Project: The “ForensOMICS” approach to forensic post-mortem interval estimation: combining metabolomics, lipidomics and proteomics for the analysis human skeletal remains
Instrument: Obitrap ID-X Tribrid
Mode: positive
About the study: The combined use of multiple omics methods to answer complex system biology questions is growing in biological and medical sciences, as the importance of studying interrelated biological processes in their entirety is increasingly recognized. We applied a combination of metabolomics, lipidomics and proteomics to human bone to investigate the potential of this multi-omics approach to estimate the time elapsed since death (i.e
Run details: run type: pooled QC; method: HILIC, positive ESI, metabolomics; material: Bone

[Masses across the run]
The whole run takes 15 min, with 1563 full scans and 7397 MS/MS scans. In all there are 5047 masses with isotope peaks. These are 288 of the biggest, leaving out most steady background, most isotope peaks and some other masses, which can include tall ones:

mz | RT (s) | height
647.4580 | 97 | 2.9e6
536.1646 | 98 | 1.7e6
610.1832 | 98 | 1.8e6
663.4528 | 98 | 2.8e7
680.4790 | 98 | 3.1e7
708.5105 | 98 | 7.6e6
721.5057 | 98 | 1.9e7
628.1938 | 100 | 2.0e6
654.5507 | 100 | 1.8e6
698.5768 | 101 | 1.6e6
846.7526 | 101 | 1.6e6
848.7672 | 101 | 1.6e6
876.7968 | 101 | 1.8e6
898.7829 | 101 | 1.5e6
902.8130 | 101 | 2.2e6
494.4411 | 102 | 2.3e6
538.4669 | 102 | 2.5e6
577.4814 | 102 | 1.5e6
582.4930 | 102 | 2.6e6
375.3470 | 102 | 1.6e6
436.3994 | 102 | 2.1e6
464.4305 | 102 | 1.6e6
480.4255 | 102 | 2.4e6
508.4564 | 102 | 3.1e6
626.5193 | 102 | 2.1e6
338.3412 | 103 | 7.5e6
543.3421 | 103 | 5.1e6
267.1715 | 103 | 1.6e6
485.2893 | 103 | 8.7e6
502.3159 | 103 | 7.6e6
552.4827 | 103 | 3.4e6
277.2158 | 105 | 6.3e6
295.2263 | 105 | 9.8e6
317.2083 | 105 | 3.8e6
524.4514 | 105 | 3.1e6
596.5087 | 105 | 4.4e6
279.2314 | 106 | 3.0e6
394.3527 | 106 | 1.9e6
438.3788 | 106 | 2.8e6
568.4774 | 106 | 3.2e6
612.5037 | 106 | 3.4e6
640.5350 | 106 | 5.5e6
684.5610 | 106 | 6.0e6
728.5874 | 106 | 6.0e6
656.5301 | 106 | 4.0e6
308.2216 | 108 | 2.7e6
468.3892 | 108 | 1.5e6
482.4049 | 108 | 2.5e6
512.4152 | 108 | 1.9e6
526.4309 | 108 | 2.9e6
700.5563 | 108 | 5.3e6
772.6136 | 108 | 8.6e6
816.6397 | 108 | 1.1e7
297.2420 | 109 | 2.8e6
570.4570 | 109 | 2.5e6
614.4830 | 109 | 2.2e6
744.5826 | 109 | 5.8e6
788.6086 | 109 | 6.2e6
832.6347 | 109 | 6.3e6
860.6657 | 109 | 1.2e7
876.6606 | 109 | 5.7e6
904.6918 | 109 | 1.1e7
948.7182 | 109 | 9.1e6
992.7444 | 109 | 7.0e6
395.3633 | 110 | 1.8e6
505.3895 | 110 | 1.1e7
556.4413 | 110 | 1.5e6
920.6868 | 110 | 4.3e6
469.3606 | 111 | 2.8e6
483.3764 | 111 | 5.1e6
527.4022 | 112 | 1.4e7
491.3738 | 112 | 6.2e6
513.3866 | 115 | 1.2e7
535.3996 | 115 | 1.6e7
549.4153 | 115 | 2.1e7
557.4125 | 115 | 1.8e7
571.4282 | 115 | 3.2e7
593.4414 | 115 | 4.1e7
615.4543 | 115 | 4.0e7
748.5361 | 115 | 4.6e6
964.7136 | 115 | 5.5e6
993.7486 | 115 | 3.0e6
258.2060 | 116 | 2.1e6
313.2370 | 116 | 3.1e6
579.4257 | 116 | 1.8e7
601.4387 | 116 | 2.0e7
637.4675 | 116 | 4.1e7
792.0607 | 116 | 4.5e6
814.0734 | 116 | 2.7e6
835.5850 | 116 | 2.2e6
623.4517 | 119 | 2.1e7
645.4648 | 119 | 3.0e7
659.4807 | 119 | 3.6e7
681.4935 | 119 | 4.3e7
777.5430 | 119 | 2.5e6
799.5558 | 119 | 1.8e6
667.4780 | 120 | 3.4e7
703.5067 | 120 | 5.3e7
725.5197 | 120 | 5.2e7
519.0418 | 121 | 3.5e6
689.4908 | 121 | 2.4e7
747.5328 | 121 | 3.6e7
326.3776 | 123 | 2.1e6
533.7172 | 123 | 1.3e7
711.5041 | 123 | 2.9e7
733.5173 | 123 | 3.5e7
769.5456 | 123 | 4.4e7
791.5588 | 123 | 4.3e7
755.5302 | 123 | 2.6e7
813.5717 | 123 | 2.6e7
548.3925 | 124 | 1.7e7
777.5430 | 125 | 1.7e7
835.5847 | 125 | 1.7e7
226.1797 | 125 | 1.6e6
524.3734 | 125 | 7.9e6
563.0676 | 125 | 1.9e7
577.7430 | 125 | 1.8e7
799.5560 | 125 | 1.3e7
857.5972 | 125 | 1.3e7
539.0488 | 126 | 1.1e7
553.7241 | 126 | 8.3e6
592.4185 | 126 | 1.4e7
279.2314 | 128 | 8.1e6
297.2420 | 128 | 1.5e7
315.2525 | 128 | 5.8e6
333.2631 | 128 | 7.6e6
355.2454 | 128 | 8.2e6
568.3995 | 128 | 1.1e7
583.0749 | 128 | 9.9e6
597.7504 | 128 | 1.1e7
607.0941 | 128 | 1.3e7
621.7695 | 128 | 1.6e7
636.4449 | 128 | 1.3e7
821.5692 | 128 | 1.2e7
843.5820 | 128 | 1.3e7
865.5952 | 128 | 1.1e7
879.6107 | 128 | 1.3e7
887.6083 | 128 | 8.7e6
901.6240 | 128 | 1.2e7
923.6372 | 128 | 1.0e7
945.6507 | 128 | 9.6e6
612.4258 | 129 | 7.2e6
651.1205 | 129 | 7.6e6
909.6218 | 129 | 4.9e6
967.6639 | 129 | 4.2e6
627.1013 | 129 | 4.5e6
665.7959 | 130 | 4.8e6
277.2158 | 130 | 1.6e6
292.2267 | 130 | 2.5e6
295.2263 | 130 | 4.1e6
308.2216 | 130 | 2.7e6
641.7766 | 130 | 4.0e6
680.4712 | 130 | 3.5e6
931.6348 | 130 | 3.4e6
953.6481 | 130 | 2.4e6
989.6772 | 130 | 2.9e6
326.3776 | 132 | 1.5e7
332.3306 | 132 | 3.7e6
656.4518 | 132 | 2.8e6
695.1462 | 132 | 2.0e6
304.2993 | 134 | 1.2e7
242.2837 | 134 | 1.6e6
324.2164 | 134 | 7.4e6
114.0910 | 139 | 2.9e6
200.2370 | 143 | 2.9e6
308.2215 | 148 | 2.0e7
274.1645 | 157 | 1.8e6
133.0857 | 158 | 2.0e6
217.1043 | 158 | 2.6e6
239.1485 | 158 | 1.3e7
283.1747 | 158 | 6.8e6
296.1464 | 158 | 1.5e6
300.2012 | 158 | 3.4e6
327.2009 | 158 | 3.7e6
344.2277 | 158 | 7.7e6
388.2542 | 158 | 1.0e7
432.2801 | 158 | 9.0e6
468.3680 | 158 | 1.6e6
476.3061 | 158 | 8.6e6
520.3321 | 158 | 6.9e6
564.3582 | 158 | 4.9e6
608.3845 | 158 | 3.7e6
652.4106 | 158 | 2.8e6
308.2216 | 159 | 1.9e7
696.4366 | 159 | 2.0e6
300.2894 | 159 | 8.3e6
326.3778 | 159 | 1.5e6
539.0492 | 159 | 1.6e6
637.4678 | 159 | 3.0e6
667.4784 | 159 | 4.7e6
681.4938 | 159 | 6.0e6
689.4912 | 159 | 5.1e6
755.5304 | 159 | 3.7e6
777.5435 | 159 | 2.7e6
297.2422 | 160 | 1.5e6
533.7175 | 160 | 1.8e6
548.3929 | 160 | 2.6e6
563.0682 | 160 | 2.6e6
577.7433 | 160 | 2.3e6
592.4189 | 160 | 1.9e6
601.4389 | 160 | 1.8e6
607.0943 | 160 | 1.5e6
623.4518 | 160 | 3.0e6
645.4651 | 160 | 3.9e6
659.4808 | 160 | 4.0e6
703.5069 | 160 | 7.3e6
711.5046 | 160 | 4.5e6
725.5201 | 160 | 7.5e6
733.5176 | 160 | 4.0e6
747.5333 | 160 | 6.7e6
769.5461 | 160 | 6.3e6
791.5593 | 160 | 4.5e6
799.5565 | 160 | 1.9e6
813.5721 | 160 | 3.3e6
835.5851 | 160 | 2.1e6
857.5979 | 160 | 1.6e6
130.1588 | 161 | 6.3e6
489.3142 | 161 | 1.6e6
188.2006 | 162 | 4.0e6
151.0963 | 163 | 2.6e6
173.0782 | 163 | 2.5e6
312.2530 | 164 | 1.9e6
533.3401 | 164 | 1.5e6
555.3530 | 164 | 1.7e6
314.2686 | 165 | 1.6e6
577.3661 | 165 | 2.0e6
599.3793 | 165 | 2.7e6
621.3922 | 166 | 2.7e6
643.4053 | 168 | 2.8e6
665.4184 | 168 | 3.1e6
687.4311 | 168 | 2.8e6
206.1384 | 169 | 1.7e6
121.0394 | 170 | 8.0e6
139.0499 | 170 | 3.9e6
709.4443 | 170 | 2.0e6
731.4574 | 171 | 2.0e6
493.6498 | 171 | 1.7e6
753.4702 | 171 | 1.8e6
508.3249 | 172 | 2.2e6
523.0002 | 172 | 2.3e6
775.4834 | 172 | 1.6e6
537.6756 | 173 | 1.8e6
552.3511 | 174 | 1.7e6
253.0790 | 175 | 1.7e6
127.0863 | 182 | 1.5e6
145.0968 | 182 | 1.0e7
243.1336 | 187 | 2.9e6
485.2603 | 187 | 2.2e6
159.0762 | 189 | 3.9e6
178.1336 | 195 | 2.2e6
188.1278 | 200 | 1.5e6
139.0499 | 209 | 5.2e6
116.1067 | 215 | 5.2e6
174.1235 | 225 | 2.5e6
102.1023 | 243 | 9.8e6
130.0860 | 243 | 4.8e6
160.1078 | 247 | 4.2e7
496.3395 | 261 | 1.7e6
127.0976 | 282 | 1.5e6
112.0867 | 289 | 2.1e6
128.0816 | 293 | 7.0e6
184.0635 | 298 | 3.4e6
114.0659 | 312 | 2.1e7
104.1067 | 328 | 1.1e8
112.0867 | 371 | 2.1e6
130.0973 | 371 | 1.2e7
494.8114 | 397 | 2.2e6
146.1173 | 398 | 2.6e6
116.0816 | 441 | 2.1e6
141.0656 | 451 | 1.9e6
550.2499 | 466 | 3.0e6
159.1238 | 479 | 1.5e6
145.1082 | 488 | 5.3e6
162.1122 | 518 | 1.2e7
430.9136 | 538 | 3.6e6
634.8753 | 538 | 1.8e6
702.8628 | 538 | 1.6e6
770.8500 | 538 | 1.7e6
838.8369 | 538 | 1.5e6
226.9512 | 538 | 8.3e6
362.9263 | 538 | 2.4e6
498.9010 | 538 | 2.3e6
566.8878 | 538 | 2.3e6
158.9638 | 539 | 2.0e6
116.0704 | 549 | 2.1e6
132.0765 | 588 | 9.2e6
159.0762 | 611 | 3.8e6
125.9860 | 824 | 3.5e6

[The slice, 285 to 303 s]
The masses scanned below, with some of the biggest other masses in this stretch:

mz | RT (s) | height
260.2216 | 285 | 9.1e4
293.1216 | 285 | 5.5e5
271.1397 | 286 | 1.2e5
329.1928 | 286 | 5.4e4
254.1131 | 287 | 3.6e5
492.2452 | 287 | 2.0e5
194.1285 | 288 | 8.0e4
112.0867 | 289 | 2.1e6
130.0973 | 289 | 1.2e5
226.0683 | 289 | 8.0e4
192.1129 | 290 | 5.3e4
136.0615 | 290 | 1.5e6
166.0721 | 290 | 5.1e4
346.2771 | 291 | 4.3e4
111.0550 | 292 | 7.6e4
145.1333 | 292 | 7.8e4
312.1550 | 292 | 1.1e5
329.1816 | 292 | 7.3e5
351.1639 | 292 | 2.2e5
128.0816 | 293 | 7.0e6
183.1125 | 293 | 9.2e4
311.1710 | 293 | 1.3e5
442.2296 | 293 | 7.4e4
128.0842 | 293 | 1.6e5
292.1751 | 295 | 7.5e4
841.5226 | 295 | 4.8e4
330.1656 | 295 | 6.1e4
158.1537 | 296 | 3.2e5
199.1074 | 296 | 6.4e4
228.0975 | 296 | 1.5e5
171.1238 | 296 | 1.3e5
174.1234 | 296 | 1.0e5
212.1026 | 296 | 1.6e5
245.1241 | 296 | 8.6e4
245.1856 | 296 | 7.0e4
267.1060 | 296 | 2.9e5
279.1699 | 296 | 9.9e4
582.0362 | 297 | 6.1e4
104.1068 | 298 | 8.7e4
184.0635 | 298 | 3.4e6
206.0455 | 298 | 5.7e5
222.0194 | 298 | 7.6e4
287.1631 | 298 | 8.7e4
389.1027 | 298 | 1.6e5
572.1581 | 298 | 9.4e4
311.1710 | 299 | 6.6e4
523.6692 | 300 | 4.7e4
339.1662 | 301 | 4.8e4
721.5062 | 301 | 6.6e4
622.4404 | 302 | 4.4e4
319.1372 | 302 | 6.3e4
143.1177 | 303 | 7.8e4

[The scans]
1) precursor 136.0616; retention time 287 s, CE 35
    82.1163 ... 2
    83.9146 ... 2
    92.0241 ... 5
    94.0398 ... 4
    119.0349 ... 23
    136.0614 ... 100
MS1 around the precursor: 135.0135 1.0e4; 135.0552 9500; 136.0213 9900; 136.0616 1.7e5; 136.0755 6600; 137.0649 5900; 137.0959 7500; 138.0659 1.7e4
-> The ion is C5H6N5+. Estimated probability 1.00.
Annotated peaks:
- 92.0241 C4H2N3+ loss of CH4N2
- 94.0398 C4H4N3+ loss of CH2N2
- 119.0349 C5H3N4+ loss of NH3
- 136.0614 C5H6N5+ precursor

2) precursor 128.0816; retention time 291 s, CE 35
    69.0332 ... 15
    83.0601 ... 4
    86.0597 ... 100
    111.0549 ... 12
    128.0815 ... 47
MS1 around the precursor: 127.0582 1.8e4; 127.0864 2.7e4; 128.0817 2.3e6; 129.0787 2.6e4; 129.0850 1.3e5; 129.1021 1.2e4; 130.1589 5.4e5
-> The ion is C5H10N3O+. Estimated probability 1.00.
Ranked candidates:
- 4-guanidinobutanoic acid, NC(N)=NCCCC(=O)O as [M+H-H2O]+: 0.07
- NC1=NCCCC(=O)N1 as [M+H]+ (in silico): 0.04
- something else: 0.89
Annotated peaks:
- 69.0332 C4H5O+ loss of CH5N3
- 83.0601 C4H7N2+ loss of CH3NO
- 86.0597 C4H8NO+ loss of CH2N2
- 111.0549 C5H7N2O+ loss of NH3
- 128.0815 C5H10N3O+ precursor

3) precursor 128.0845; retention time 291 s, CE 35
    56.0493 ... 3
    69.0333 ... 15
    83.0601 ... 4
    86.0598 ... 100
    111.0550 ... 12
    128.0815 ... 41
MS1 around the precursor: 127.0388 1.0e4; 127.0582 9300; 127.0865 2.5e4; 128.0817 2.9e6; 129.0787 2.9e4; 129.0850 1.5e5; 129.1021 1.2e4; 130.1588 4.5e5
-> C5H10N3O+; most likely C5H9N3O as [M+H]+. No structure assigned. Estimated probability 0.90.
Ranked candidates for C5H11N3O2 [M+H-H2O]+:
- 4-guanidinobutanoic acid, NC(N)=NCCCC(=O)O: 0.11
- something else: 0.89
Annotated peaks:
- 69.0333 C4H5O+ loss of CH5N3
- 86.0598 C4H8NO+ loss of CH2N2
- 111.0550 C5H7N2O+ loss of NH3
- 128.0815 C5H10N3O+ precursor

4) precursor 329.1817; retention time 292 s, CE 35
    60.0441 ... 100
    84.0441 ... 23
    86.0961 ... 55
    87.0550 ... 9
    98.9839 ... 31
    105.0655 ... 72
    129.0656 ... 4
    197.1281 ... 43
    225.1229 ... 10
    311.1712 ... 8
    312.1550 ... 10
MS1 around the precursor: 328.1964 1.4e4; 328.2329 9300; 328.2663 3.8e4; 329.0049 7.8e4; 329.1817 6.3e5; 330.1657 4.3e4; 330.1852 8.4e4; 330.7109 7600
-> C14H25N4O5+; most likely C14H24N4O5 as [M+H]+. No structure assigned. Estimated probability 0.96.
Ranked candidates for C14H24N4O5 [M+H]+:
- CC(C)CC(NC(=O)C1CCC(=O)N1)C(=O)NC(CO)C(N)=O (in silico): 0.15
- something else: 0.85
Annotated peaks:
- 60.0441 C2H6NO+
- 84.0441 C4H6NO+
- 86.0961 C5H12N+
- 87.0550 C3H7N2O+
- 105.0655 C3H9N2O2+
- 129.0656 C5H9N2O2+
- 197.1281 C10H17N2O2+
- 225.1229 C11H17N2O3+
- 311.1712 C14H23N4O4+ loss of H2O
- 312.1550 C14H22N3O5+ loss of NH3

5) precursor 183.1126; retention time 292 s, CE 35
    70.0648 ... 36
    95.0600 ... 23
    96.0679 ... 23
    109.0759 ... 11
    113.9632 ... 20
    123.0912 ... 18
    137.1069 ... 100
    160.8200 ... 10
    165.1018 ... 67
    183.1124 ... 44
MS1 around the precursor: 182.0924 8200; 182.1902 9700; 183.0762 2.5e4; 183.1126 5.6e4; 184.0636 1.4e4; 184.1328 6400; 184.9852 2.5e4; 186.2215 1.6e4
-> C9H15N2O2+; most likely C9H14N2O2 as [M+H]+. No structure assigned. Estimated probability 0.96.
Ranked candidates for C9H14N2O2 [M+H]+:
- 6-(1H-imidazol-5-yl)hexanoic acid, O=C(O)CCCCCc1cnc[nH]1: 0.17
- something else: 0.83
Annotated peaks:
- 70.0648 C4H8N+
- 95.0600 C5H7N2+ loss of C4H8O2
- 109.0759 C6H9N2+ loss of C3H6O2
- 123.0912 C7H11N2+ loss of C2H4O2
- 137.1069 C8H13N2+ loss of CH2O2
- 165.1018 C9H13N2O+ loss of H2O
- 183.1124 C9H15N2O2+ precursor

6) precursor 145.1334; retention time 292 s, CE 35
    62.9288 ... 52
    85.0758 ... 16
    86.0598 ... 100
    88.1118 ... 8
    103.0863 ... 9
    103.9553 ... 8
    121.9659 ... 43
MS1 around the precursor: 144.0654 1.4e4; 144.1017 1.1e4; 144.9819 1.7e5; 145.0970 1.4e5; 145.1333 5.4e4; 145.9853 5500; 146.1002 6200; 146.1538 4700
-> C7H17N2O+; most likely C7H16N2O as [M+H]+. No structure assigned. Estimated probability 0.94.
Annotated peaks:
- 85.0758 C4H9N2+ loss of C3H8O
- 86.0598 C4H8NO+ loss of C3H9N
- 88.1118 C5H14N+ loss of C2H3NO
- 103.0863 C4H11N2O+ loss of C3H6

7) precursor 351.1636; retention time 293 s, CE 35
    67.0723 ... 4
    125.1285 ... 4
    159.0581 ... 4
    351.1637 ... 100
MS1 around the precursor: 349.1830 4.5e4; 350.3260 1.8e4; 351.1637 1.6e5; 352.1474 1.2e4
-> Elutes with scan 4, and together they fit one molecule, C14H24N4O5, as [M+H]+ there and [M+Na]+ here. The ion is then C14H24N4NaO5+.

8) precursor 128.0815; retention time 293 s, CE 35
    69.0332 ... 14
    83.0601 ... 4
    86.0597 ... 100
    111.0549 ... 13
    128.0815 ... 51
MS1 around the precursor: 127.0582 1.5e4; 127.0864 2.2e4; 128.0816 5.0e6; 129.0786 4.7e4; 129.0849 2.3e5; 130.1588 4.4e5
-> The ion is C5H10N3O+. Estimated probability 1.00.
Ranked candidates:
- 4-guanidinobutanoic acid, NC(N)=NCCCC(=O)O as [M+H-H2O]+: 0.07
- NC1=NCCCC(=O)N1 as [M+H]+ (in silico): 0.04
- something else: 0.89
Annotated peaks:
- 69.0332 C4H5O+ loss of CH5N3
- 83.0601 C4H7N2+ loss of CH3NO
- 86.0597 C4H8NO+ loss of CH2N2
- 111.0549 C5H7N2O+ loss of NH3
- 128.0815 C5H10N3O+ precursor

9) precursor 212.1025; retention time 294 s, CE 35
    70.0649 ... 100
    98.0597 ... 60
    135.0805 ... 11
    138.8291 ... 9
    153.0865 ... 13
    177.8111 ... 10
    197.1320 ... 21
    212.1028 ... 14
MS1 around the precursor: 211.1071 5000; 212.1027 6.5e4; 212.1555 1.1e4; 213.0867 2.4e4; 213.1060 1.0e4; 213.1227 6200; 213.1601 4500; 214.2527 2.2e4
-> The ion is C9H14N3O3+. Estimated probability 1.00.
Annotated peaks:
- 70.0649 C4H8N+
- 98.0597 C5H8NO+
- 212.1028 C9H14N3O3+ precursor

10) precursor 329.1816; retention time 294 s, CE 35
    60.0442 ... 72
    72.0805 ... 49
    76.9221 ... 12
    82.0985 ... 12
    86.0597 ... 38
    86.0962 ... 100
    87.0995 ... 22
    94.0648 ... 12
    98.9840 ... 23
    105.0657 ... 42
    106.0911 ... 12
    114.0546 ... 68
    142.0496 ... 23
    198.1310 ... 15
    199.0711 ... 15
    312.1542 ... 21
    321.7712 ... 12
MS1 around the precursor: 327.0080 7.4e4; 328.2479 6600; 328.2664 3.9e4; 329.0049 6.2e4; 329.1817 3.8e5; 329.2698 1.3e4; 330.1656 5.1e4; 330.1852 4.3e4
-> C14H25N4O5+; most likely C14H24N4O5 as [M+H]+. No structure assigned. Estimated probability 0.88.
Annotated peaks:
- 60.0442 C2H6NO+
- 72.0805 C4H10N+
- 86.0597 C4H8NO+
- 86.0962 C5H12N+
- 94.0648 C6H8N+
- 105.0657 C3H9N2O2+
- 114.0546 C5H8NO2+
- 142.0496 C6H8NO3+
- 199.0711 C8H11N2O4+
- 312.1542 C14H22N3O5+ loss of NH3

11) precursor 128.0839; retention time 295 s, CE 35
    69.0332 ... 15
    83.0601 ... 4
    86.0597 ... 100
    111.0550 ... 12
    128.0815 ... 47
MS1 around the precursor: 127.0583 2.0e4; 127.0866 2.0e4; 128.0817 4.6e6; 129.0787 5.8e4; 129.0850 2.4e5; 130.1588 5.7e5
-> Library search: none. No formula scored well.

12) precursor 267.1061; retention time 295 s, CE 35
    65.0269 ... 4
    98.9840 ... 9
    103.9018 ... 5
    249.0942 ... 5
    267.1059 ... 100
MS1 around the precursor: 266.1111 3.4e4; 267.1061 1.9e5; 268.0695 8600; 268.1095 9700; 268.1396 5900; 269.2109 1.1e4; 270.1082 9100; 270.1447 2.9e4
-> C9H16N4NaO4+; most likely C9H16N4O4 as [M+Na]+. No structure assigned. This ion alone may not settle the call. Estimated probability 0.73.
Annotated peaks:
- 249.0942 C9H14N4NaO3+ loss of H2O
- 267.1059 C9H16N4NaO4+ precursor

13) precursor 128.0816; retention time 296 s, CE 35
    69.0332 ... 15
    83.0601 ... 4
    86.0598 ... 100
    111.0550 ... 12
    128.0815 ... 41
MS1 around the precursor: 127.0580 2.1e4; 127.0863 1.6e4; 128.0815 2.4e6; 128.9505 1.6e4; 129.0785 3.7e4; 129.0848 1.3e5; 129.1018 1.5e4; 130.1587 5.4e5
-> The ion is C5H10N3O+. Estimated probability 1.00.
Ranked candidates:
- 4-guanidinobutanoic acid, NC(N)=NCCCC(=O)O as [M+H-H2O]+: 0.07
- NC1=NCCCC(=O)N1 as [M+H]+ (in silico): 0.04
- something else: 0.89
Annotated peaks:
- 69.0332 C4H5O+ loss of CH5N3
- 83.0601 C4H7N2+ loss of CH3NO
- 86.0598 C4H8NO+ loss of CH2N2
- 111.0550 C5H7N2O+ loss of NH3
- 128.0815 C5H10N3O+ precursor

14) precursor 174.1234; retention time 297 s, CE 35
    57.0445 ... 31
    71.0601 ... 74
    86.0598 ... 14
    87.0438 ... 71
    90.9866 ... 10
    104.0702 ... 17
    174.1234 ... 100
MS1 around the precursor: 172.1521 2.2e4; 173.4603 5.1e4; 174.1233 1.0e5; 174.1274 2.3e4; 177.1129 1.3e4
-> C7H16N3O2+; most likely C7H15N3O2 as [M+H]+. No structure assigned. Estimated probability 0.97. Class: Carboxylic acids and derivatives.
Ranked candidates for C7H15N3O2 [M+H]+:
- CN=C(NC)NCCCC(=O)O (in silico): 0.21
- something else: 0.79
Annotated peaks:
- 57.0445 C2H5N2+
- 71.0601 C3H7N2+
- 86.0598 C4H8NO+ loss of C3H8N2O
- 87.0438 C4H7O2+ loss of C3H9N3
- 104.0702 C4H10NO2+ loss of C3H6N2
- 174.1234 C7H16N3O2+ precursor

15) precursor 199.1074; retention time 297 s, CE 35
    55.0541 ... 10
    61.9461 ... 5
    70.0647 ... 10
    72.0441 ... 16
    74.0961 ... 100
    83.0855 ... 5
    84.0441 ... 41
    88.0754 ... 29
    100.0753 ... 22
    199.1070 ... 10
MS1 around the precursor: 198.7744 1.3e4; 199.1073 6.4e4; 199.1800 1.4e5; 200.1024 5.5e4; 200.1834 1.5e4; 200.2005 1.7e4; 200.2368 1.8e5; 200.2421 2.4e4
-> The ion is C9H15N2O3+. Estimated probability 1.00.
Ranked candidates for C9H14N2O3 [M+H]+:
- 5-(morpholine-4-carbonyl)pyrrolidin-2-one, O=C1CCC(C(=O)N2CCOCC2)N1: 0.46
- 5-(oxazinane-2-carbonyl)pyrrolidin-2-one, O=C1CCC(C(=O)N2CCCCO2)N1: 0.06
- something else: 0.48
Annotated peaks:
- 55.0541 C4H7+
- 70.0647 C4H8N+
- 72.0441 C3H6NO+
- 74.0961 C4H12N+
- 83.0855 C6H11+
- 84.0441 C4H6NO+
- 88.0754 C4H10NO+
- 100.0753 C5H10NO+ loss of C4H5NO2
- 199.1070 C9H15N2O3+ precursor

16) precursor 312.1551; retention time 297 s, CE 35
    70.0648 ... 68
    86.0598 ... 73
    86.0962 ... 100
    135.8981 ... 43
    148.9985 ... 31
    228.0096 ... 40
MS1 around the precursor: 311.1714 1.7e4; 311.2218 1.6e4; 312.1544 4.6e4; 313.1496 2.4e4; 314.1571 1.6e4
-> Best ion formula, uncertain: C14H22N3O5+. This scan alone may not settle the call. Estimated probability 0.82.
Annotated peaks:
- 70.0648 C4H8N+
- 86.0598 C4H8NO+
- 86.0962 C5H12N+

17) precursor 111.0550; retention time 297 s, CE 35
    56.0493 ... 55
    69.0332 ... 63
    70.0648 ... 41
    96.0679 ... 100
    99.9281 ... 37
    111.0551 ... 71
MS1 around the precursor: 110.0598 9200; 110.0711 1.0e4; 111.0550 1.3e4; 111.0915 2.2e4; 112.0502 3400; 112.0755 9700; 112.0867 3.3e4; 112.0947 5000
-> Comes out with scan 2, whose fragments include this mass, so it may be a piece broken off in the ion source. From this scan alone: The ion is C5H7N2O+. This scan alone may not settle the call. The spectrum may be mixed.

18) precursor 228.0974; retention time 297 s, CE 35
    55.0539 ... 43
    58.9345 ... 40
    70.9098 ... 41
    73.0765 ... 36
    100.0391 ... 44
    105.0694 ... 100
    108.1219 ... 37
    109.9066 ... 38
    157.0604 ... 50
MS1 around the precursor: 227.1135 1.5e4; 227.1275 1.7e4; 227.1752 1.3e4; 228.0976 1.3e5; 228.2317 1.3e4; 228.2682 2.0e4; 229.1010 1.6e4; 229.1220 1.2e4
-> Best ion formula, uncertain: C9H14N3O4+. Estimated probability 0.51.
Annotated peaks:
- 55.0539 C4H7+
- 73.0765 C3H9N2+
- 100.0391 C4H6NO2+
- 105.0694 C8H9+
- 157.0604 C6H9N2O3+ loss of C3H5NO

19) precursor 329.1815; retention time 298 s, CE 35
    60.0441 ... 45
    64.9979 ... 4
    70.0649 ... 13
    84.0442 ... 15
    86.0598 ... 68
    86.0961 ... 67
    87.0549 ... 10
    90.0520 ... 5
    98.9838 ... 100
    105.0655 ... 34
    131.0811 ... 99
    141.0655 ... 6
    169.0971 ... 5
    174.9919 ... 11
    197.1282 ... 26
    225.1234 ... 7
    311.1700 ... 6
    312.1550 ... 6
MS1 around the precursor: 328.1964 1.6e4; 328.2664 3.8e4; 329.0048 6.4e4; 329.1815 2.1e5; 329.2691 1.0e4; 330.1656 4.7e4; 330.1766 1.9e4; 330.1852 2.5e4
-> C14H25N4O5+; most likely C14H24N4O5 as [M+H]+. No structure assigned. Estimated probability 0.86.
Annotated peaks:
- 60.0441 C2H6NO+
- 70.0649 C4H8N+
- 84.0442 C4H6NO+
- 86.0598 C4H8NO+
- 86.0961 C5H12N+
- 87.0549 C3H7N2O+
- 105.0655 C3H9N2O2+
- 131.0811 C5H11N2O2+
- 141.0655 C6H9N2O2+
- 169.0971 C8H13N2O2+
- 197.1282 C10H17N2O2+
- 225.1234 C11H17N2O3+
- 311.1700 C14H23N4O4+ loss of H2O
- 312.1550 C14H22N3O5+ loss of NH3

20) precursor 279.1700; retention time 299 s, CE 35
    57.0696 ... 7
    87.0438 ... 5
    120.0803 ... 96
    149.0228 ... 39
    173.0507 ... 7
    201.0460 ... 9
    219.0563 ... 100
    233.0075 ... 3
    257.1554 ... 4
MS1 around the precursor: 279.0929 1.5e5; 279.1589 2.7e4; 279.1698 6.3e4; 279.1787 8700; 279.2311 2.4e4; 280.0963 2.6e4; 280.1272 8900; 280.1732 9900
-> Best ion formula, uncertain: C15H23N2O3+. Estimated probability 0.66. The spectrum may be mixed.
Annotated peaks:
- 57.0696 C4H9+
- 87.0438 C4H7O2+
- 120.0803 C8H10N+
- 149.0228 C8H5O3+

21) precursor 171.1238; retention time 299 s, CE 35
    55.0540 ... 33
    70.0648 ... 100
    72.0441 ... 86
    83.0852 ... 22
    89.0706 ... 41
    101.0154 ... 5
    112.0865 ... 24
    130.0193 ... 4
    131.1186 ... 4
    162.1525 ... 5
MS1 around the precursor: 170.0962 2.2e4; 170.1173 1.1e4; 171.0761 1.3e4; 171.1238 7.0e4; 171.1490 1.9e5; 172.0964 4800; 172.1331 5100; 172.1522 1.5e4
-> C7H15N4O+; most likely C7H14N4O as [M+H]+. No structure assigned. Estimated probability 0.76. The spectrum may be mixed.
Ranked candidates for C7H14N4O [M+H]+:
- CC(=O)NC1CCCN1C(=N)N (in silico): 0.14
- CC(=O)NCCC1CN=C(N)N1: 0.06
- CNC(=O)C1CCCN1C(=N)N (in silico): 0.03
- N=C(N)N1CCCC1CC(N)=O (in silico): 0.03
- something else: 0.74
Annotated peaks:
- 55.0540 C4H7+
- 70.0648 C4H8N+
- 72.0441 C3H6NO+ loss of C4H9N3
- 89.0706 C3H9N2O+ loss of C4H6N2
- 112.0865 C5H10N3+ loss of C2H5NO

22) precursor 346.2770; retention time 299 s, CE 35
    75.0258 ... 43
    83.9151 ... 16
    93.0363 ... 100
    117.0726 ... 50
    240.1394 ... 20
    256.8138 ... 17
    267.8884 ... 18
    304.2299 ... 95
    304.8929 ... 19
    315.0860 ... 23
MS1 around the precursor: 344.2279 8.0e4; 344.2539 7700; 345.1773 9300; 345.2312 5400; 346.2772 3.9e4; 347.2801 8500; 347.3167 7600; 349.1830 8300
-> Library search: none. Candidate ion formulas, none certain: C19H40NO2S+ 0.18. Neutral losses: C3H6 to 304.2299.

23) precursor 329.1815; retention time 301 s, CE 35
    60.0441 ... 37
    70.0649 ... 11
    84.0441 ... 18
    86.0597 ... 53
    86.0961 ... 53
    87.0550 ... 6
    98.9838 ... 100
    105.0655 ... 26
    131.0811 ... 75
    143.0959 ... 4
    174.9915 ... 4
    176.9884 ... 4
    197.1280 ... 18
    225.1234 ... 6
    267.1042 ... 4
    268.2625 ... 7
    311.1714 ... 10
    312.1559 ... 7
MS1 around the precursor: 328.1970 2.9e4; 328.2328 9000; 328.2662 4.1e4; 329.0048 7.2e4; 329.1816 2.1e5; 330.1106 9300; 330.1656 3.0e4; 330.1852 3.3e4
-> C14H25N4O5+; most likely C14H24N4O5 as [M+H]+. No structure assigned. Estimated probability 0.86.
Annotated peaks:
- 60.0441 C2H6NO+
- 70.0649 C4H8N+
- 84.0441 C4H6NO+
- 86.0597 C4H8NO+
- 86.0961 C5H12N+
- 87.0550 C3H7N2O+
- 105.0655 C3H9N2O2+
- 131.0811 C5H11N2O2+
- 197.1280 C10H17N2O2+
- 225.1234 C11H17N2O3+
- 311.1714 C14H23N4O4+ loss of H2O

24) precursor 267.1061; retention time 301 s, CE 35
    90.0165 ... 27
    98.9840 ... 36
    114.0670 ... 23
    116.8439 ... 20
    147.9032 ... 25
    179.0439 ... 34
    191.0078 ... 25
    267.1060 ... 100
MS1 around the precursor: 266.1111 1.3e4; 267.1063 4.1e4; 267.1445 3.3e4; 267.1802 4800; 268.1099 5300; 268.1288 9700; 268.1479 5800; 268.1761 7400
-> Best ion formula, uncertain: C9H16N4NaO4+. This ion alone may not settle the call. The spectrum may be mixed.

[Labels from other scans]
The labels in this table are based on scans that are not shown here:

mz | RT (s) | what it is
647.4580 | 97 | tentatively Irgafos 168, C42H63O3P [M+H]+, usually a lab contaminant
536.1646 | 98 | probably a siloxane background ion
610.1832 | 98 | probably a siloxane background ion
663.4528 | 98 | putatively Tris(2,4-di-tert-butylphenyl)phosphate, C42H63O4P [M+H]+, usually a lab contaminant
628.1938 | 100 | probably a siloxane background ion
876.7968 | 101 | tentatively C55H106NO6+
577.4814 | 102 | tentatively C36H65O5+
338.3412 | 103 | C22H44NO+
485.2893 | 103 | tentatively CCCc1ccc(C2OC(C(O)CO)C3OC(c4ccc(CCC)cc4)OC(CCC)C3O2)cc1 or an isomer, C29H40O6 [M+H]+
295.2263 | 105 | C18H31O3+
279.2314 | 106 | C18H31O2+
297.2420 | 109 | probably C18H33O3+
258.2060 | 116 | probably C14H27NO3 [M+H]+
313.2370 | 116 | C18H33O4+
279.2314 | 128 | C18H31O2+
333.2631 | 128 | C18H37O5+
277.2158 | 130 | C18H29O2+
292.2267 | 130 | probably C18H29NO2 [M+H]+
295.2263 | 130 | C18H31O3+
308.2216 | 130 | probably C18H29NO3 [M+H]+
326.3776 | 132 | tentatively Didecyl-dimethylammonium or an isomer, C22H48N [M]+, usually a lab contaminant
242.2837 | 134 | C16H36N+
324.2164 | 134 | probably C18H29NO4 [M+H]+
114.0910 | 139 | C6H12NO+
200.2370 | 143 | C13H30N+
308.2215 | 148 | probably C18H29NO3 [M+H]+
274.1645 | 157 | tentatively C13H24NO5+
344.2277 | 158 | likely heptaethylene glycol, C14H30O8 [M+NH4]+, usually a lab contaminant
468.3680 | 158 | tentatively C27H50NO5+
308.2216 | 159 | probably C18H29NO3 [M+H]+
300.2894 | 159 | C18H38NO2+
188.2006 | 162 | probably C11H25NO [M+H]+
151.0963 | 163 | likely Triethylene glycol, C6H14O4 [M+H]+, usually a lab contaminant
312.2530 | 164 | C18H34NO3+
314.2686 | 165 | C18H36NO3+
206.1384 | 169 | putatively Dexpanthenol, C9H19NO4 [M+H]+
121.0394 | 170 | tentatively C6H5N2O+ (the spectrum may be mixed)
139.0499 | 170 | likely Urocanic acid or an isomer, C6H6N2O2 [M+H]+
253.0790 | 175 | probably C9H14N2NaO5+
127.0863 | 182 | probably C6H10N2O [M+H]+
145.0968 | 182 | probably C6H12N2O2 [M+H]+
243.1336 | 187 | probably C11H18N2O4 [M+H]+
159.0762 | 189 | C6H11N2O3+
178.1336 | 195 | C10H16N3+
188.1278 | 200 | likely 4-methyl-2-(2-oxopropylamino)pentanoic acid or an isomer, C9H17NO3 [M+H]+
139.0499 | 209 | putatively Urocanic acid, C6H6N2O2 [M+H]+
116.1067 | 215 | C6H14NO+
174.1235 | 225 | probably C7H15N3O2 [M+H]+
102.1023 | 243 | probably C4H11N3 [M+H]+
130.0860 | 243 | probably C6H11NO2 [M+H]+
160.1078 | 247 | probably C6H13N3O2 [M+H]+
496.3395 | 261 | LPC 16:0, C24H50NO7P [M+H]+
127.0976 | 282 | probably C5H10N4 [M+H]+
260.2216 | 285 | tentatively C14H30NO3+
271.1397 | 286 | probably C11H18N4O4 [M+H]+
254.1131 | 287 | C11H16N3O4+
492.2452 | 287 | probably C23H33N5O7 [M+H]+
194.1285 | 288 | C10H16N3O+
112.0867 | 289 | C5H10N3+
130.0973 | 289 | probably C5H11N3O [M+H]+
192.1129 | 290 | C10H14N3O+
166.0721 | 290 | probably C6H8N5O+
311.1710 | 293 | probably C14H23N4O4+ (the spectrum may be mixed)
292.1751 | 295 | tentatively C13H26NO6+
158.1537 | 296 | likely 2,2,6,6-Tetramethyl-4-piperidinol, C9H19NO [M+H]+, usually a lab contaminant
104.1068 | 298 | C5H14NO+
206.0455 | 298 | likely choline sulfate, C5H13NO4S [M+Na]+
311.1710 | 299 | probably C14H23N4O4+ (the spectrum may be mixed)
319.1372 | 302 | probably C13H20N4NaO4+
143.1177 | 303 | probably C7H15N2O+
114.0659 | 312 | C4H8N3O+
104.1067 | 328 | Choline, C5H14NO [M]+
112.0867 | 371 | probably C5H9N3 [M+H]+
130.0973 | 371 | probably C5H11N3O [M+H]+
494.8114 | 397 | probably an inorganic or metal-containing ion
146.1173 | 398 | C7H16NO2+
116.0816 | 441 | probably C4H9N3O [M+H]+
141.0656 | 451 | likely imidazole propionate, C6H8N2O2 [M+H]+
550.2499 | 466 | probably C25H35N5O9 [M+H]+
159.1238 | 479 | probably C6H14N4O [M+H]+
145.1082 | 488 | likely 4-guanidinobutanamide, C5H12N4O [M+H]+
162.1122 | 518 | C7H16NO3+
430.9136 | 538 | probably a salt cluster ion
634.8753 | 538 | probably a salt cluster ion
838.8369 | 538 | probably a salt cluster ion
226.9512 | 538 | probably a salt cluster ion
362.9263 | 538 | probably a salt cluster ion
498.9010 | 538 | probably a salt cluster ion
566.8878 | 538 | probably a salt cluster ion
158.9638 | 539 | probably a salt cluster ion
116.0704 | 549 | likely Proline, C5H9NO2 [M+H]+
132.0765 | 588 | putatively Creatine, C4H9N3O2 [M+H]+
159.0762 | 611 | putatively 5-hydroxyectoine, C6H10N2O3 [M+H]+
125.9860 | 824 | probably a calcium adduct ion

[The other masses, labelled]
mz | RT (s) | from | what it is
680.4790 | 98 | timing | probably [M+NH4]+ of the molecule that gives 663.4528 (putatively Tris(2,4-di-tert-butylphenyl)phosphate), usually a lab contaminant
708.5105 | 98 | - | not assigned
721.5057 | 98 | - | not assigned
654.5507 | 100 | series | probably an ethoxylated polymer, in a series 44.026 Da apart in neutral mass
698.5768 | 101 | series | probably an ethoxylated polymer, in a series 44.026 Da apart in neutral mass
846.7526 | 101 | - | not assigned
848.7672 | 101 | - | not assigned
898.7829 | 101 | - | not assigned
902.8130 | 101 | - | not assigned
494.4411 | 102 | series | probably an ethoxylated polymer, in a series 44.026 Da apart in neutral mass
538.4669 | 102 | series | probably an ethoxylated polymer, in a series 44.026 Da apart in neutral mass
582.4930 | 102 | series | probably an ethoxylated polymer, in a series 44.026 Da apart in neutral mass
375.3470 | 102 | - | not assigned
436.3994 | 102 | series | probably an ethoxylated polymer, in a series 44.026 Da apart in neutral mass
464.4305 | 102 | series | probably an ethoxylated polymer, in a series 44.026 Da apart in neutral mass
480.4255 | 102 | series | probably an ethoxylated polymer, in a series 44.026 Da apart in neutral mass
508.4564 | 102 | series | probably an ethoxylated polymer, in a series 44.026 Da apart in neutral mass
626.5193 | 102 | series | probably an ethoxylated polymer, in a series 44.026 Da apart in neutral mass
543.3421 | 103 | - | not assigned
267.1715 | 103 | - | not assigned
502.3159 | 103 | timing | probably [M+NH4]+ of the molecule that gives 485.2893 (C29H40O6)
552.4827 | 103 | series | probably an ethoxylated polymer, in a series 44.026 Da apart in neutral mass
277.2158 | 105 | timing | probably [M+H-H2O]+ of the molecule that gives 295.2263 (C18H30O3)
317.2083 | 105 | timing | probably [M+Na]+ of the molecule that gives 295.2263 (C18H30O3)
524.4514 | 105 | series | probably an ethoxylated polymer, in a series 44.026 Da apart in neutral mass
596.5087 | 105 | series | probably an ethoxylated polymer, in a series 44.026 Da apart in neutral mass
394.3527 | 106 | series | probably an ethoxylated polymer, in a series 44.026 Da apart in neutral mass
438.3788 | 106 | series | probably an ethoxylated polymer, in a series 44.026 Da apart in neutral mass
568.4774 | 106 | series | probably an ethoxylated polymer, in a series 44.026 Da apart in neutral mass
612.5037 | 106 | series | probably an ethoxylated polymer, in a series 44.026 Da apart in neutral mass
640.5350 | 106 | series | probably an ethoxylated polymer, in a series 44.026 Da apart in neutral mass
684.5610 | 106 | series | probably an ethoxylated polymer, in a series 44.026 Da apart in neutral mass
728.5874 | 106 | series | probably an ethoxylated polymer, in a series 44.026 Da apart in neutral mass
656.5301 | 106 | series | probably an ethoxylated polymer, in a series 44.026 Da apart in neutral mass
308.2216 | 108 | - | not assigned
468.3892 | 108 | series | probably an ethoxylated polymer, in a series 44.026 Da apart in neutral mass
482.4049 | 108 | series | probably an ethoxylated polymer, in a series 44.026 Da apart in neutral mass
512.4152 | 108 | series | probably an ethoxylated polymer, in a series 44.026 Da apart in neutral mass
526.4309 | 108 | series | probably an ethoxylated polymer, in a series 44.026 Da apart in neutral mass
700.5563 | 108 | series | probably an ethoxylated polymer, in a series 44.026 Da apart in neutral mass
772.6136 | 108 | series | probably an ethoxylated polymer, in a series 44.026 Da apart in neutral mass
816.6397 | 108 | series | probably an ethoxylated polymer, in a series 44.026 Da apart in neutral mass
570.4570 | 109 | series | probably an ethoxylated polymer, in a series 44.026 Da apart in neutral mass
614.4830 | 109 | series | probably an ethoxylated polymer, in a series 44.026 Da apart in neutral mass
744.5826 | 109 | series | probably an ethoxylated polymer, in a series 44.026 Da apart in neutral mass
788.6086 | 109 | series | probably an ethoxylated polymer, in a series 44.026 Da apart in neutral mass
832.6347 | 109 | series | probably an ethoxylated polymer, in a series 44.026 Da apart in neutral mass
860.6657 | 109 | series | probably an ethoxylated polymer, in a series 44.026 Da apart in neutral mass
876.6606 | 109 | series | probably an ethoxylated polymer, in a series 44.026 Da apart in neutral mass
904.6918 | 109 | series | probably an ethoxylated polymer, in a series 44.026 Da apart in neutral mass
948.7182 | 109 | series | probably an ethoxylated polymer, in a series 44.026 Da apart in neutral mass
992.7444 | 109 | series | probably an ethoxylated polymer, in a series 44.026 Da apart in neutral mass
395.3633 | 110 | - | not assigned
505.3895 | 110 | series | probably an ethoxylated polymer, in a series 44.026 Da apart in neutral mass
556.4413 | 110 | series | probably an ethoxylated polymer, in a series 44.026 Da apart in neutral mass
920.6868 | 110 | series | probably an ethoxylated polymer, in a series 44.026 Da apart in neutral mass
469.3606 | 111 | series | probably an ethoxylated polymer, in a series 44.026 Da apart in neutral mass
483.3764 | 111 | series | probably an ethoxylated polymer, in a series 44.026 Da apart in neutral mass
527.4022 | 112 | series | probably an ethoxylated polymer, in a series 44.026 Da apart in neutral mass
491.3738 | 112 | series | probably an ethoxylated polymer, in a series 44.026 Da apart in neutral mass
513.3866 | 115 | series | probably an ethoxylated polymer, in a series 44.026 Da apart in neutral mass
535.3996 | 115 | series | probably an ethoxylated polymer, in a series 44.026 Da apart in neutral mass
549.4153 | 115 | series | probably an ethoxylated polymer, in a series 44.026 Da apart in neutral mass
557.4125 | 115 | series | probably an ethoxylated polymer, in a series 44.026 Da apart in neutral mass
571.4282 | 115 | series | probably an ethoxylated polymer, in a series 44.026 Da apart in neutral mass
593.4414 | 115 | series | probably an ethoxylated polymer, in a series 44.026 Da apart in neutral mass
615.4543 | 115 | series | probably an ethoxylated polymer, in a series 44.026 Da apart in neutral mass
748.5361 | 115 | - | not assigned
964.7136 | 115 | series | probably an ethoxylated polymer, in a series 44.026 Da apart in neutral mass
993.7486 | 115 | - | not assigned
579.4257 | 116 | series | probably an ethoxylated polymer, in a series 44.026 Da apart in neutral mass
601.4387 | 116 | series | probably an ethoxylated polymer, in a series 44.026 Da apart in neutral mass
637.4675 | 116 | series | probably an ethoxylated polymer, in a series 44.026 Da apart in neutral mass
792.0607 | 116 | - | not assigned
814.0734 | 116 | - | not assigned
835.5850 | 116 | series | probably an ethoxylated polymer, in a series 44.026 Da apart in neutral mass
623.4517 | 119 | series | probably an ethoxylated polymer, in a series 44.026 Da apart in neutral mass
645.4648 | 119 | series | probably an ethoxylated polymer, in a series 44.026 Da apart in neutral mass
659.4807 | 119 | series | probably an ethoxylated polymer, in a series 44.026 Da apart in neutral mass
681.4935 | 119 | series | probably an ethoxylated polymer, in a series 44.026 Da apart in neutral mass
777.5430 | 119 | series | probably an ethoxylated polymer, in a series 44.026 Da apart in neutral mass
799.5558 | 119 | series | probably an ethoxylated polymer, in a series 44.026 Da apart in neutral mass
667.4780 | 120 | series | probably an ethoxylated polymer, in a series 44.026 Da apart in neutral mass
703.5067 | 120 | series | probably an ethoxylated polymer, in a series 44.026 Da apart in neutral mass
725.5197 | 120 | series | probably an ethoxylated polymer, in a series 44.026 Da apart in neutral mass
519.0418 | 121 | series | probably an ethoxylated polymer, in a series 44.026 Da apart in neutral mass
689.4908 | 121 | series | probably an ethoxylated polymer, in a series 44.026 Da apart in neutral mass
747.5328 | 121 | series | probably an ethoxylated polymer, in a series 44.026 Da apart in neutral mass
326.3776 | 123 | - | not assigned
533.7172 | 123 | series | probably an ethoxylated polymer, in a series 44.026 Da apart in neutral mass
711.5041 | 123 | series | probably an ethoxylated polymer, in a series 44.026 Da apart in neutral mass
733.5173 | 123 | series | probably an ethoxylated polymer, in a series 44.026 Da apart in neutral mass
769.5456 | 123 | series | probably an ethoxylated polymer, in a series 44.026 Da apart in neutral mass
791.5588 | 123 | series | probably an ethoxylated polymer, in a series 44.026 Da apart in neutral mass
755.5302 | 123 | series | probably an ethoxylated polymer, in a series 44.026 Da apart in neutral mass
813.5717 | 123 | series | probably an ethoxylated polymer, in a series 44.026 Da apart in neutral mass
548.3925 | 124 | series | probably an ethoxylated polymer, in a series 44.026 Da apart in neutral mass
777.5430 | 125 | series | probably an ethoxylated polymer, in a series 44.026 Da apart in neutral mass
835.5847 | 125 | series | probably an ethoxylated polymer, in a series 44.026 Da apart in neutral mass
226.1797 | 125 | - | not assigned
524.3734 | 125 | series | probably an ethoxylated polymer, in a series 44.026 Da apart in neutral mass
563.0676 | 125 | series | probably an ethoxylated polymer, in a series 44.026 Da apart in neutral mass
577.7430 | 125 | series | probably an ethoxylated polymer, in a series 44.026 Da apart in neutral mass
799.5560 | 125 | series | probably an ethoxylated polymer, in a series 44.026 Da apart in neutral mass
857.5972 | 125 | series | probably an ethoxylated polymer, in a series 44.026 Da apart in neutral mass
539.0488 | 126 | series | probably an ethoxylated polymer, in a series 44.026 Da apart in neutral mass
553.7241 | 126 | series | probably an ethoxylated polymer, in a series 44.026 Da apart in neutral mass
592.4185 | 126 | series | probably an ethoxylated polymer, in a series 44.026 Da apart in neutral mass
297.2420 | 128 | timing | probably [M+H-2H2O]+ of the molecule that gives 333.2631 (C18H36O5)
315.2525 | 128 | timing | probably [M+H-H2O]+ of the molecule that gives 333.2631 (C18H36O5)
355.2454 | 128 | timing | probably [M+Na]+ of the molecule that gives 333.2631 (C18H36O5)
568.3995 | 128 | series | probably an ethoxylated polymer, in a series 44.026 Da apart in neutral mass
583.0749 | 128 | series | probably an ethoxylated polymer, in a series 44.026 Da apart in neutral mass
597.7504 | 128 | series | probably an ethoxylated polymer, in a series 44.026 Da apart in neutral mass
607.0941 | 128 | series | probably an ethoxylated polymer, in a series 44.026 Da apart in neutral mass
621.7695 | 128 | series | probably an ethoxylated polymer, in a series 44.026 Da apart in neutral mass
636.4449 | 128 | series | probably an ethoxylated polymer, in a series 44.026 Da apart in neutral mass
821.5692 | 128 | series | probably an ethoxylated polymer, in a series 44.026 Da apart in neutral mass
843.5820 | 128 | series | probably an ethoxylated polymer, in a series 44.026 Da apart in neutral mass
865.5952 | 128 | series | probably an ethoxylated polymer, in a series 44.026 Da apart in neutral mass
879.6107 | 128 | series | probably an ethoxylated polymer, in a series 44.026 Da apart in neutral mass
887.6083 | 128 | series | probably an ethoxylated polymer, in a series 44.026 Da apart in neutral mass
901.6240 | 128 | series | probably an ethoxylated polymer, in a series 44.026 Da apart in neutral mass
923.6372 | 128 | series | probably an ethoxylated polymer, in a series 44.026 Da apart in neutral mass
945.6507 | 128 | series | probably an ethoxylated polymer, in a series 44.026 Da apart in neutral mass
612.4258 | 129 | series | probably an ethoxylated polymer, in a series 44.026 Da apart in neutral mass
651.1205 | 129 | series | probably an ethoxylated polymer, in a series 44.026 Da apart in neutral mass
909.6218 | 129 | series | probably an ethoxylated polymer, in a series 44.026 Da apart in neutral mass
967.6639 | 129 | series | probably an ethoxylated polymer, in a series 44.026 Da apart in neutral mass
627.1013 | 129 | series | probably an ethoxylated polymer, in a series 44.026 Da apart in neutral mass
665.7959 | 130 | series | probably an ethoxylated polymer, in a series 44.026 Da apart in neutral mass
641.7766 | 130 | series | probably an ethoxylated polymer, in a series 44.026 Da apart in neutral mass
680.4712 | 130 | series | probably an ethoxylated polymer, in a series 44.026 Da apart in neutral mass
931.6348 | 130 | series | probably an ethoxylated polymer, in a series 44.026 Da apart in neutral mass
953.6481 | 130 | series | probably an ethoxylated polymer, in a series 44.026 Da apart in neutral mass
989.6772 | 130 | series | probably an ethoxylated polymer, in a series 44.026 Da apart in neutral mass
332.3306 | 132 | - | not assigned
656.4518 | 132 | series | probably an ethoxylated polymer, in a series 44.026 Da apart in neutral mass
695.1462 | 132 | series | probably an ethoxylated polymer, in a series 44.026 Da apart in neutral mass
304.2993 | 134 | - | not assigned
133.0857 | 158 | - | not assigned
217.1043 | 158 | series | probably an ethoxylated polymer, in a series 44.026 Da apart in neutral mass
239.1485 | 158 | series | probably an ethoxylated polymer, in a series 44.026 Da apart in neutral mass
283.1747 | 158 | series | probably an ethoxylated polymer, in a series 44.026 Da apart in neutral mass
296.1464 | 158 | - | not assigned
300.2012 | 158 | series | probably an ethoxylated polymer, in a series 44.026 Da apart in neutral mass
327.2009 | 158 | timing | probably [M+H]+ of the molecule that gives 344.2277 (likely heptaethylene glycol), usually a lab contaminant
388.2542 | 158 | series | probably an ethoxylated polymer, in a series 44.026 Da apart in neutral mass
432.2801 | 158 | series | probably an ethoxylated polymer, in a series 44.026 Da apart in neutral mass
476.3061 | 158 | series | probably an ethoxylated polymer, in a series 44.026 Da apart in neutral mass
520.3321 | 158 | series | probably an ethoxylated polymer, in a series 44.026 Da apart in neutral mass
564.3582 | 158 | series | probably an ethoxylated polymer, in a series 44.026 Da apart in neutral mass
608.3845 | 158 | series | probably an ethoxylated polymer, in a series 44.026 Da apart in neutral mass
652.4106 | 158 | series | probably an ethoxylated polymer, in a series 44.026 Da apart in neutral mass
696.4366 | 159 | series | probably an ethoxylated polymer, in a series 44.026 Da apart in neutral mass
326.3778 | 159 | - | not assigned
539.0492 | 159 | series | probably an ethoxylated polymer, in a series 44.026 Da apart in neutral mass
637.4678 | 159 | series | probably an ethoxylated polymer, in a series 44.026 Da apart in neutral mass
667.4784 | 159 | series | probably an ethoxylated polymer, in a series 44.026 Da apart in neutral mass
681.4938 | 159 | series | probably an ethoxylated polymer, in a series 44.026 Da apart in neutral mass
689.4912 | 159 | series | probably an ethoxylated polymer, in a series 44.026 Da apart in neutral mass
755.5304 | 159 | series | probably an ethoxylated polymer, in a series 44.026 Da apart in neutral mass
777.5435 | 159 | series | probably an ethoxylated polymer, in a series 44.026 Da apart in neutral mass
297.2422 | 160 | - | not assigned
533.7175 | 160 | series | probably an ethoxylated polymer, in a series 44.026 Da apart in neutral mass
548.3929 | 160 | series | probably an ethoxylated polymer, in a series 44.026 Da apart in neutral mass
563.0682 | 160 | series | probably an ethoxylated polymer, in a series 44.026 Da apart in neutral mass
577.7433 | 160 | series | probably an ethoxylated polymer, in a series 44.026 Da apart in neutral mass
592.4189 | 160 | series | probably an ethoxylated polymer, in a series 44.026 Da apart in neutral mass
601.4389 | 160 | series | probably an ethoxylated polymer, in a series 44.026 Da apart in neutral mass
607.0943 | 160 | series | probably an ethoxylated polymer, in a series 44.026 Da apart in neutral mass
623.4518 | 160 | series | probably an ethoxylated polymer, in a series 44.026 Da apart in neutral mass
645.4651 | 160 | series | probably an ethoxylated polymer, in a series 44.026 Da apart in neutral mass
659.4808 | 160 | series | probably an ethoxylated polymer, in a series 44.026 Da apart in neutral mass
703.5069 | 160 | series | probably an ethoxylated polymer, in a series 44.026 Da apart in neutral mass
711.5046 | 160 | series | probably an ethoxylated polymer, in a series 44.026 Da apart in neutral mass
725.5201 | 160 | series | probably an ethoxylated polymer, in a series 44.026 Da apart in neutral mass
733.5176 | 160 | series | probably an ethoxylated polymer, in a series 44.026 Da apart in neutral mass
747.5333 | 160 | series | probably an ethoxylated polymer, in a series 44.026 Da apart in neutral mass
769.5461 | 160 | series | probably an ethoxylated polymer, in a series 44.026 Da apart in neutral mass
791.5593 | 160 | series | probably an ethoxylated polymer, in a series 44.026 Da apart in neutral mass
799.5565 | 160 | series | probably an ethoxylated polymer, in a series 44.026 Da apart in neutral mass
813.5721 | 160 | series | probably an ethoxylated polymer, in a series 44.026 Da apart in neutral mass
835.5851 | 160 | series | probably an ethoxylated polymer, in a series 44.026 Da apart in neutral mass
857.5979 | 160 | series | probably an ethoxylated polymer, in a series 44.026 Da apart in neutral mass
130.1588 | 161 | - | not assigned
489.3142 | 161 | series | probably an ethoxylated polymer, in a series 44.026 Da apart in neutral mass
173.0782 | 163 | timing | probably [M+Na]+ of the molecule that gives 151.0963 (likely Triethylene glycol), usually a lab contaminant
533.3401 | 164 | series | probably an ethoxylated polymer, in a series 44.026 Da apart in neutral mass
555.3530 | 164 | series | probably an ethoxylated polymer, in a series 44.026 Da apart in neutral mass
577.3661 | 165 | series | probably an ethoxylated polymer, in a series 44.026 Da apart in neutral mass
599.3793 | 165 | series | probably an ethoxylated polymer, in a series 44.026 Da apart in neutral mass
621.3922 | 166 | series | probably an ethoxylated polymer, in a series 44.026 Da apart in neutral mass
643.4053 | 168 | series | probably an ethoxylated polymer, in a series 44.026 Da apart in neutral mass
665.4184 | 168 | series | probably an ethoxylated polymer, in a series 44.026 Da apart in neutral mass
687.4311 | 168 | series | probably an ethoxylated polymer, in a series 44.026 Da apart in neutral mass
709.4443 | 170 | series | probably an ethoxylated polymer, in a series 44.026 Da apart in neutral mass
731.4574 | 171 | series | probably an ethoxylated polymer, in a series 44.026 Da apart in neutral mass
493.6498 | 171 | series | probably an ethoxylated polymer, in a series 44.026 Da apart in neutral mass
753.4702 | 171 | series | probably an ethoxylated polymer, in a series 44.026 Da apart in neutral mass
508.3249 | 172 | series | probably an ethoxylated polymer, in a series 44.026 Da apart in neutral mass
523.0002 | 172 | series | probably an ethoxylated polymer, in a series 44.026 Da apart in neutral mass
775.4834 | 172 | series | probably an ethoxylated polymer, in a series 44.026 Da apart in neutral mass
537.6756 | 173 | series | probably an ethoxylated polymer, in a series 44.026 Da apart in neutral mass
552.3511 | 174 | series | probably an ethoxylated polymer, in a series 44.026 Da apart in neutral mass
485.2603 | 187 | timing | probably [2M+H]+ of the molecule that gives 243.1336 (C11H18N2O4)
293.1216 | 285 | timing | probably [M+Na]+ of the molecule that gives 271.1397 (C11H18N4O4)
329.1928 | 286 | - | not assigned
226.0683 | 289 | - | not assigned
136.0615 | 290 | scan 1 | C5H6N5+
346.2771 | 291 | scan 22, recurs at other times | not assigned (perhaps background, or a peak's tail)
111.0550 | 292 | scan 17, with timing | C5H7N2O+, probably an in-source fragment of the molecule that gives 128.0816 (C5H10N3O+)
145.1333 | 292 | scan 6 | probably C7H16N2O [M+H]+
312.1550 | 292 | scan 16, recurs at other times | tentatively C14H22N3O5+ (perhaps background, or a peak's tail)
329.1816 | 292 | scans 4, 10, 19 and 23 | probably C14H24N4O5 [M+H]+
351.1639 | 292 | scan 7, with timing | probably [M+Na]+ of the molecule that gives 329.1816 (C14H24N4O5)
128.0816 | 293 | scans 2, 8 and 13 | C5H10N3O+
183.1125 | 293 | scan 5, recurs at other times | probably C9H14N2O2 [M+H]+ (perhaps background, or a peak's tail)
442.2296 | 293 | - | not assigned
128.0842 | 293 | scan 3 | probably C5H9N3O [M+H]+
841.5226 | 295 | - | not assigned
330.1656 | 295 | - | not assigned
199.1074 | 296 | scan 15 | C9H15N2O3+
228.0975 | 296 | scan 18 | tentatively C9H14N3O4+
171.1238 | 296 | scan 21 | probably C7H14N4O [M+H]+ (the spectrum may be mixed)
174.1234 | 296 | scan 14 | probably C7H15N3O2 [M+H]+
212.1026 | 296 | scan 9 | C9H14N3O3+
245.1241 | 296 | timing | probably [M+H]+ of the molecule that gives 267.1060 (C9H16N4O4)
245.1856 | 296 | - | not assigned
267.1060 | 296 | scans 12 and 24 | probably C9H16N4O4 [M+Na]+
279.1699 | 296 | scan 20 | tentatively C15H23N2O3+ (the spectrum may be mixed)
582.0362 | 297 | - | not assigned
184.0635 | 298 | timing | probably [M+H]+ of the molecule that gives 206.0455 (likely choline sulfate)
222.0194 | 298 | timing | probably [M+K]+ of the molecule that gives 206.0455 (likely choline sulfate)
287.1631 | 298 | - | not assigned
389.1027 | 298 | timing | probably [2M+Na]+ of the molecule that gives 206.0455 (likely choline sulfate)
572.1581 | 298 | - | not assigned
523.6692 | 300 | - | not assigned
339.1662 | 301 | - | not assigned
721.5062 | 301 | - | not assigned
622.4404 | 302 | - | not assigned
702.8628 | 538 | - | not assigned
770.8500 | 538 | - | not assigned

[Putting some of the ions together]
- At 98 s, 2 masses probably come from one molecule, putatively Tris(2,4-di-tert-butylphenyl)phosphate (C42H63O4P), usually a lab contaminant: 663.4528 [M+H]+ and 680.4790 [M+NH4]+.
- At 103 s, 2 masses probably come from one molecule, tentatively CCCc1ccc(C2OC(C(O)CO)C3OC(c4ccc(CCC)cc4)OC(CCC)C3O2)cc1 or an isomer (C29H40O6): 485.2893 [M+H]+ and 502.3159 [M+NH4]+.
- At 105 s, 3 masses probably come from one molecule, C18H30O3: 295.2263 [M+H]+, 317.2083 [M+Na]+ and 277.2158 [M+H-H2O]+.
- At 128 s, 4 masses probably come from one molecule, C18H36O5: 333.2631 [M+H]+, 355.2454 [M+Na]+, 315.2525 [M+H-H2O]+ and 297.2420 [M+H-2H2O]+.
- At 158 s, 2 masses probably come from one molecule, likely heptaethylene glycol (C14H30O8), usually a lab contaminant: 344.2277 [M+NH4]+ and 327.2009 [M+H]+.
- At 163 s, 2 masses probably come from one molecule, likely Triethylene glycol (C6H14O4), usually a lab contaminant: 151.0963 [M+H]+ and 173.0782 [M+Na]+.
- At 187 s, 2 masses probably come from one molecule, C11H18N2O4: 243.1336 [M+H]+ and 485.2603 [2M+H]+.
- At 286 s, 2 masses probably come from one molecule, C11H18N4O4: 271.1397 [M+H]+ and 293.1216 [M+Na]+.
- At 292 s, 2 masses probably come from one molecule, C14H24N4O5: 329.1816 [M+H]+ and 351.1639 [M+Na]+.
- At 296 s, 2 masses probably come from one molecule, C9H16N4O4: 267.1060 [M+Na]+ and 245.1241 [M+H]+.
- At 298 s, 4 masses probably come from one molecule, likely choline sulfate (C5H13NO4S): 206.0455 [M+Na]+, 184.0635 [M+H]+, 222.0194 [M+K]+ and 389.1027 [2M+Na]+.